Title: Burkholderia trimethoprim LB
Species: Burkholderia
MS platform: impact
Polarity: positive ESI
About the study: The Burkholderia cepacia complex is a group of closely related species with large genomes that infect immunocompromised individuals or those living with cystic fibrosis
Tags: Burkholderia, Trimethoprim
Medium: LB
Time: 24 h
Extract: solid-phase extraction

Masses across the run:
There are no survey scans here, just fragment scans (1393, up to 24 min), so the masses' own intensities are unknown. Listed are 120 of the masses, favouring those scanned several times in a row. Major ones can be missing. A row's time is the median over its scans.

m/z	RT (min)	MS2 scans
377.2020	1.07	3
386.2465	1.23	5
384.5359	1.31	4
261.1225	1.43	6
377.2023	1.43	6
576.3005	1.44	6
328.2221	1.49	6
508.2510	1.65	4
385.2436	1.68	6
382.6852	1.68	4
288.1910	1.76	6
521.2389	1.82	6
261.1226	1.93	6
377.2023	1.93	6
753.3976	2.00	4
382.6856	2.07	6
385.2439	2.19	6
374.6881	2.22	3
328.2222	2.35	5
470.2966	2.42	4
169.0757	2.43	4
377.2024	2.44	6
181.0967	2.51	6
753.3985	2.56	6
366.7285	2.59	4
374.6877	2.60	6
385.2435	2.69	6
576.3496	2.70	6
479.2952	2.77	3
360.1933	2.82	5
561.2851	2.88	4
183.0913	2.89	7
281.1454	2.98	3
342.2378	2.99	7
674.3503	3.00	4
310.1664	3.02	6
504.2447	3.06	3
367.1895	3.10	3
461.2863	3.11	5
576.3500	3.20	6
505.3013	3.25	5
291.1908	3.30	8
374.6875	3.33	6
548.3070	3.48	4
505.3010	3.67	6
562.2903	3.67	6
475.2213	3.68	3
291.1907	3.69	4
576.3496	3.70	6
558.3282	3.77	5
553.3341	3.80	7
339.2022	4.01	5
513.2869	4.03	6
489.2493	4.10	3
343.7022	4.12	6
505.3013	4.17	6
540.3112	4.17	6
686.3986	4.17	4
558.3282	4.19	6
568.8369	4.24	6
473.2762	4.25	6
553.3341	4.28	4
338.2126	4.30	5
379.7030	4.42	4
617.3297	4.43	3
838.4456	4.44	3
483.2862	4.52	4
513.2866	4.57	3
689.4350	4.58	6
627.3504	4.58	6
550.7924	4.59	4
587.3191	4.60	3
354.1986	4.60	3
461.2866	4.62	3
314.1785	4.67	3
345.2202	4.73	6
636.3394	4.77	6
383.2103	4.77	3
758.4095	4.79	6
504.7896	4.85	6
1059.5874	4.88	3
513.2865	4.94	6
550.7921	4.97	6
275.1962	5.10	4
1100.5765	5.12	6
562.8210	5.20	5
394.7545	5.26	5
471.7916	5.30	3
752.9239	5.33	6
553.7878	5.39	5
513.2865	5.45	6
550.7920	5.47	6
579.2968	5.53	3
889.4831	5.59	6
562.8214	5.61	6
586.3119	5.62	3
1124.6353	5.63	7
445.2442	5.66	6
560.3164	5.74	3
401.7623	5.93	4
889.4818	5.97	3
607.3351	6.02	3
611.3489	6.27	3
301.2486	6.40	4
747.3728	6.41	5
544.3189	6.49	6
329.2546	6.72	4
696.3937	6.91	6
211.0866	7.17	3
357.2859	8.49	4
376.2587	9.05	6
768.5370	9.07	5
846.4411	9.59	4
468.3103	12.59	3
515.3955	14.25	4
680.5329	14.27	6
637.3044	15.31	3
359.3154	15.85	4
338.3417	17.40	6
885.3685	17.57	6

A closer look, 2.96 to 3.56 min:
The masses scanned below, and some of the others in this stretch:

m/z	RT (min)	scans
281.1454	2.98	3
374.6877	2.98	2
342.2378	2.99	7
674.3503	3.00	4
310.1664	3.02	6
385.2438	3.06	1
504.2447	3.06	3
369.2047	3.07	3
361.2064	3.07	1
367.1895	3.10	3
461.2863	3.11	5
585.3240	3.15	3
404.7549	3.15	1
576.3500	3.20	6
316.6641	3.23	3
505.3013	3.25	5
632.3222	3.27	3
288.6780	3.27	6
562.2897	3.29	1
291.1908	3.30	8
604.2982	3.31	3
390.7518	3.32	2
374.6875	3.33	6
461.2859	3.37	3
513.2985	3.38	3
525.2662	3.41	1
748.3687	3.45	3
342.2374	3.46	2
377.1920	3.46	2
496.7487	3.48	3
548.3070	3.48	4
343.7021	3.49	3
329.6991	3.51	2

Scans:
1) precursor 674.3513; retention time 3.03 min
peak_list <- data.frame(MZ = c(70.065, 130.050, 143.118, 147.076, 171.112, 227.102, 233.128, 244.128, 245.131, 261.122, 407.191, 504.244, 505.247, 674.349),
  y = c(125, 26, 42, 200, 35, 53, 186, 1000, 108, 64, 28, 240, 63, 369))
Tentatively CC(N)C(=O)NC(C(=O)N1CCCC1C(=O)NC(Cc1ccc(O)cc1)C(=O)N1CCCC1C(=O)NC(CCC(N)=O)C(=O)O)C(C)C or a related isomer (C32H47N7O9, [M+H]+).
Peak assignments: 70.065 C4H8N+; 143.118 C7H15N2O+; 147.076 C5H11N2O3+; 674.349 precursor

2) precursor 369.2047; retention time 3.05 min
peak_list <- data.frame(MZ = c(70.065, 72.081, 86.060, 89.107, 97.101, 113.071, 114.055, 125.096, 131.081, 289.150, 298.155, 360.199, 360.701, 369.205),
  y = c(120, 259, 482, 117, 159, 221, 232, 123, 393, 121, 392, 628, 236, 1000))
Small ions: 131.081 C5H11N2O2+, 114.055 C5H8NO2+, 113.071 C5H9N2O+, 97.101 C7H13+, 89.107 C4H13N2+, 86.060 C4H8NO+, 72.081 C4H10N+, 70.065 C4H8N+. Often a marker: 70.065 (proline immonium); isomers are possible.

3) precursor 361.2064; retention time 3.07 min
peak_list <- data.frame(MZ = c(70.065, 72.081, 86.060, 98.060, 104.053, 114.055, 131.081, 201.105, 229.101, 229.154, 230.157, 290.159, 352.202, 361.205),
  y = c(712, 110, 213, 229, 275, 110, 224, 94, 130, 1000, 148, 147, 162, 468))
Best ion formula, uncertain: C15H29N4O6+. The call may need more than this one scan.
Peak assignments: 70.065 C4H8N+; 72.081 C4H10N+; 86.060 C4H8NO+; 98.060 C5H8NO+; 114.055 C5H8NO2+; 131.081 C5H11N2O2+; 229.154 C11H21N2O3+; 361.205 precursor

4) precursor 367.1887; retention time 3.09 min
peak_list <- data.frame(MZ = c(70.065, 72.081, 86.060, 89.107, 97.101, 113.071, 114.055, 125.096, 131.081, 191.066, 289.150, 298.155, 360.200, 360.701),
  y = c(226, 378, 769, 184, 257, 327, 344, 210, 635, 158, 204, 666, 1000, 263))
Small ions: 131.081 C5H11N2O2+, 114.055 C5H8NO2+, 113.071 C5H9N2O+, 97.101 C7H13+, 89.107 C4H13N2+, 86.060 C4H8NO+, 72.081 C4H10N+, 70.065 C4H8N+. Often a marker: 70.065 (proline immonium); isomers are possible.

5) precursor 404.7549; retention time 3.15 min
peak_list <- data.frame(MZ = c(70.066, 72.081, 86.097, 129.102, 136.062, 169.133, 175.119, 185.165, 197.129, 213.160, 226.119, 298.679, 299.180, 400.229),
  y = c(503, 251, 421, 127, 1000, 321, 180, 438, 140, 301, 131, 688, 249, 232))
Small ions: 86.097 C5H12N+, 72.081 C4H10N+, 70.066 C4H8N+. Often a marker: 86.097 (leucine or isoleucine immonium), 70.066 (proline immonium); isomers are possible.

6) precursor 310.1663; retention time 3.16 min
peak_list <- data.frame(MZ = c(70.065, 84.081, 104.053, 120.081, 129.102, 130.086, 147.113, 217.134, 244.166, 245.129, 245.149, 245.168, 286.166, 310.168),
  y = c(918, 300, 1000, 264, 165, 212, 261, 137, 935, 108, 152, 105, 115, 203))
Composition C16H24NO5+; not identified further. May be an in-source fragment.

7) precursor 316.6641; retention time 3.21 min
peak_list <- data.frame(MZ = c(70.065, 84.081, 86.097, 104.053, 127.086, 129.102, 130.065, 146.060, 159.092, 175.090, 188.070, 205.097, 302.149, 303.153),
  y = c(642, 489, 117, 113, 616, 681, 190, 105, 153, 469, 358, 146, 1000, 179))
Small ions: 86.097 C5H12N+, 84.081 C5H10N+, 70.065 C4H8N+. Often a marker: 84.081 (lysine or pipecolate immonium), 70.065 (proline immonium); isomers are possible.

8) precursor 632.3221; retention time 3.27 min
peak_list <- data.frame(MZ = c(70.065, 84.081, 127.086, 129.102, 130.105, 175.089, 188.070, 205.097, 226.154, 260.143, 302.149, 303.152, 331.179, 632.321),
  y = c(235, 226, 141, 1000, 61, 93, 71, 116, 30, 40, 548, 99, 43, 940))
[M+H]+ of C30H45N7O6S; probably CSCCC(NC(=O)C(C)N)C(=O)NC(CCCCN)C(=O)N1CCCC1C(=O)NC(Cc1c[nH]c2ccccc12)C(=O)O or a near isomer. Class: Polypeptides.
Peak assignments: 70.065 C4H8N+; 84.081 C5H10N+; 127.086 C6H11N2O+; 129.102 C6H13N2O+; 175.089 C7H15N2OS+; 188.070 C11H10NO2+; 205.097 C11H13N2O2+; 632.321 precursor

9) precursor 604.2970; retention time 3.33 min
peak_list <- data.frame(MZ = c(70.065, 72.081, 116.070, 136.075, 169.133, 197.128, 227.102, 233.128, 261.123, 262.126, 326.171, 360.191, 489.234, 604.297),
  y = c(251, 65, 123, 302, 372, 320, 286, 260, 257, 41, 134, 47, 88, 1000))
[M+H]+ of C29H41N5O9; probably beta-casochemotide-1, CC(C)C(NC(=O)C1CCCN1C(=O)C(N)Cc1ccc(O)cc1)C(=O)NC(CCC(=O)O)C(=O)N1CCCC1C(=O)O or a near isomer. Class: Polypeptides.
Peak assignments: 70.065 C4H8N+; 72.081 C4H10N+; 116.070 C5H10NO2+; 136.075 C8H10NO+; 169.133 C9H17N2O+; 197.128 C10H17N2O2+; 227.102 C10H15N2O4+; 233.128 C13H17N2O2+; 261.123 C14H17N2O3+; 326.171 C15H24N3O5+; 360.191 C19H26N3O4+; 489.234 C24H33N4O7+; 604.297 precursor

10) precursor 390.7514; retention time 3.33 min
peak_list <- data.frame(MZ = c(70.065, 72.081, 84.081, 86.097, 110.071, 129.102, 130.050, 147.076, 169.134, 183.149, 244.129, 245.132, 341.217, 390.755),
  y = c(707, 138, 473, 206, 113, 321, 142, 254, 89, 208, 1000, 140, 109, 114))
Small ions: 147.076 C5H11N2O3+, 130.050 C5H8NO3+, 110.071 C5H8N3+, 86.097 C5H12N+, 84.081 C5H10N+, 72.081 C4H10N+, 70.065 C4H8N+. Often a marker: 86.097 (leucine or isoleucine immonium), 84.081 (lysine or pipecolate immonium), 70.065 (proline immonium); isomers are possible.

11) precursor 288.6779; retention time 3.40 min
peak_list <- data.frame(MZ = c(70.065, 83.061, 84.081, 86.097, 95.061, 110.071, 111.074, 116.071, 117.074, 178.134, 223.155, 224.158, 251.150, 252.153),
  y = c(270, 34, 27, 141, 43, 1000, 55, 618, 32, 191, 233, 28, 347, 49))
Small ions: 86.097 C5H12N+, 70.065 C4H8N+. Often a marker: 70.065 (proline immonium); isomers are possible.

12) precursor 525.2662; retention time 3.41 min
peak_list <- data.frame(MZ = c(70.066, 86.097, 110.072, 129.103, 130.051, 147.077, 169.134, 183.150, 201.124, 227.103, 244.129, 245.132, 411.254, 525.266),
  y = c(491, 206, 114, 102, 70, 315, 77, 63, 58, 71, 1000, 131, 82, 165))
Ion C23H37N6O8+, likely [M+H]+ of C23H36N6O8; structure open. Class: Polypeptides.
Ranked candidates for C23H36N6O8 [M+H]+: CC(C)CC(NC(=O)CNC(=O)C1CCC(=O)N1)C(=O)N1CCCC1C(=O)NC(CCC(N)=O)C(=O)O (in silico): 0.09; CCC(C)C(NC(=O)CNC(=O)C1CCC(=O)N1)C(=O)N1CCCC1C(=O)NC(CCC(N)=O)C(=O)O (in silico): 0.04; not listed: 0.87
Peak assignments: 70.066 C4H8N+; 86.097 C5H12N+; 110.072 C5H8N3+; 129.103 C6H13N2O+; 130.051 C5H8NO3+; 147.077 C5H11N2O3+; 169.134 C9H17N2O+; 201.124 C9H17N2O3+; 227.103 C10H15N2O4+; 244.129 C10H18N3O4+; 411.254 C22H31N6O2+; 525.266 precursor

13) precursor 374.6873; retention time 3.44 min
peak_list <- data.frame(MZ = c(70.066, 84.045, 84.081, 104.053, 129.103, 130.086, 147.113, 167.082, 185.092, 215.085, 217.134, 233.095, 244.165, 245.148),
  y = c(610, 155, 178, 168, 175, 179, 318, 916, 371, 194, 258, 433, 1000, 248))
Small ions: 147.113 C6H15N2O2+, 84.081 C5H10N+, 84.045 C4H6NO+, 70.066 C4H8N+. Often a marker: 84.081 (lysine or pipecolate immonium), 84.045 (glutamate or glutamine fragment), 70.066 (proline immonium); isomers are possible.

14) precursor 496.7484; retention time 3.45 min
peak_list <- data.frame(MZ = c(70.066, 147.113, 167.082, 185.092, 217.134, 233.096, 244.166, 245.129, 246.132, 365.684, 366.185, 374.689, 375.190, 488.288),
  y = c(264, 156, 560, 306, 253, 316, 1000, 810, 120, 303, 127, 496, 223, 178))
Small ions: 70.066 C4H8N+. Often a marker: 70.066 (proline immonium); isomers are possible.

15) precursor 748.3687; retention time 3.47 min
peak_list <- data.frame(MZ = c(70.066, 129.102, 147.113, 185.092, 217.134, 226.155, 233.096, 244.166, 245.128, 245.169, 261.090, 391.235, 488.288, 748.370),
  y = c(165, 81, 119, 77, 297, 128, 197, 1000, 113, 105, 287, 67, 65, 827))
[M+H]+ of C35H53N7O9S; probably CSCCC(NC(=O)C(N)CCC(=O)O)C(=O)N1CCCC1C(=O)NC(Cc1ccccc1)C(=O)N1CCCC1C(=O)NC(CCCCN)C(=O)O or a near isomer. Class: Polypeptides.
Peak assignments: 70.066 C4H8N+; 129.102 C6H13N2O+; 147.113 C6H15N2O2+; 185.092 C8H13N2O3+; 217.134 C13H17N2O+; 226.155 C11H20N3O2+; 244.166 C11H22N3O3+; 245.128 C14H17N2O2+; 748.370 precursor

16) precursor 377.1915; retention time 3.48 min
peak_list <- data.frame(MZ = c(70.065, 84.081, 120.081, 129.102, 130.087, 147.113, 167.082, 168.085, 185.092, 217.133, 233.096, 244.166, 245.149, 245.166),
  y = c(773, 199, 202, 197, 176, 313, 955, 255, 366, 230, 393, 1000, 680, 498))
Best ion formula, uncertain: C16H29N2O8+. The call may need more than this one scan.
Peak assignments: 70.065 C4H8N+; 84.081 C5H10N+; 129.102 C6H13N2O+; 130.087 C6H12NO2+; 147.113 C6H15N2O2+; 167.082 C8H11N2O2+; 185.092 C8H13N2O3+; 217.133 C13H17N2O+; 245.149 C11H21N2O4+

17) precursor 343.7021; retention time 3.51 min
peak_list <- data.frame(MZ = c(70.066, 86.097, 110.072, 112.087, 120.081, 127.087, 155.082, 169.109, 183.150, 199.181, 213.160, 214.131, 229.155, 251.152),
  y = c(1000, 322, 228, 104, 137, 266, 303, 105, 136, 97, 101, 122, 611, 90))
Small ions: 86.097 C5H12N+, 70.066 C4H8N+. Often a marker: 86.097 (leucine or isoleucine immonium), 70.066 (proline immonium); isomers are possible.

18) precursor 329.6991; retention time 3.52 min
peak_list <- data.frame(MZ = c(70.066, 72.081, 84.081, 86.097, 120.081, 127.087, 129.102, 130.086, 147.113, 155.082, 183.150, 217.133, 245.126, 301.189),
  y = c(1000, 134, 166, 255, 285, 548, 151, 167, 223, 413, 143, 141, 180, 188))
Small ions: 86.097 C5H12N+, 84.081 C5H10N+, 72.081 C4H10N+, 70.066 C4H8N+. Often a marker: 86.097 (leucine or isoleucine immonium), 84.081 (lysine or pipecolate immonium), 70.066 (proline immonium); isomers are possible.

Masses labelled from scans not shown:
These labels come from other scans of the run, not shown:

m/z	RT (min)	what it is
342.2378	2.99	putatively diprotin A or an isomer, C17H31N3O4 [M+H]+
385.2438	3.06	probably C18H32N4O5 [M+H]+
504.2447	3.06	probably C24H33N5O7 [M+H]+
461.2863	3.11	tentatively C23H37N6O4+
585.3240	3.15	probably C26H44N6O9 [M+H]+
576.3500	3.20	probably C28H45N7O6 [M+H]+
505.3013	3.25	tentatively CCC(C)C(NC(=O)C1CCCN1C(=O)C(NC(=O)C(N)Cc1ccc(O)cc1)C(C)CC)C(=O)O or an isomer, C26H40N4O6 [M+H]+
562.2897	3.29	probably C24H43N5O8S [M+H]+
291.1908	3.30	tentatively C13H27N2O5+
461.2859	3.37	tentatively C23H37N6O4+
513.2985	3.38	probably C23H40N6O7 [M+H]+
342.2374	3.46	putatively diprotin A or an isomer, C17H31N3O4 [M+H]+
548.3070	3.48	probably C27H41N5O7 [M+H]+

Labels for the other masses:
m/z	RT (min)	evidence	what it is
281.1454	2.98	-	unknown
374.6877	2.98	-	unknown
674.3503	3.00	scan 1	tentatively CC(N)C(=O)NC(C(=O)N1CCCC1C(=O)NC(Cc1ccc(O)cc1)C(=O)N1CCCC1C(=O)NC(CCC(N)=O)C(=O)O)C(C)C or an isomer, C32H47N7O9 [M+H]+
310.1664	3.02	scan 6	probably C16H24NO5+
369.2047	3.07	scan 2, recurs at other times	unknown (perhaps background, or a peak's tail)
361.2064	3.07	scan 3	tentatively C15H29N4O6+
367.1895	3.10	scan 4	unknown
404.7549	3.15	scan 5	unknown
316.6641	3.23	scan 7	unknown
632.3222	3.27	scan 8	likely CSCCC(NC(=O)C(C)N)C(=O)NC(CCCCN)C(=O)N1CCCC1C(=O)NC(Cc1c[nH]c2ccccc12)C(=O)O or an isomer, C30H45N7O6S [M+H]+
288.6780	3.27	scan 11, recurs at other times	unknown (perhaps background, or a peak's tail)
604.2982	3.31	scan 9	likely beta-casochemotide-1 or an isomer, C29H41N5O9 [M+H]+
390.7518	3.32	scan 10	unknown
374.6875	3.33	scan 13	unknown
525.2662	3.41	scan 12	probably C23H36N6O8 [M+H]+
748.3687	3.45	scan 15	likely CSCCC(NC(=O)C(N)CCC(=O)O)C(=O)N1CCCC1C(=O)NC(Cc1ccccc1)C(=O)N1CCCC1C(=O)NC(CCCCN)C(=O)O or an isomer, C35H53N7O9S [M+H]+
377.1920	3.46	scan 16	tentatively C16H29N2O8+
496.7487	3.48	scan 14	unknown
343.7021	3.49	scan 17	unknown
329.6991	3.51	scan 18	unknown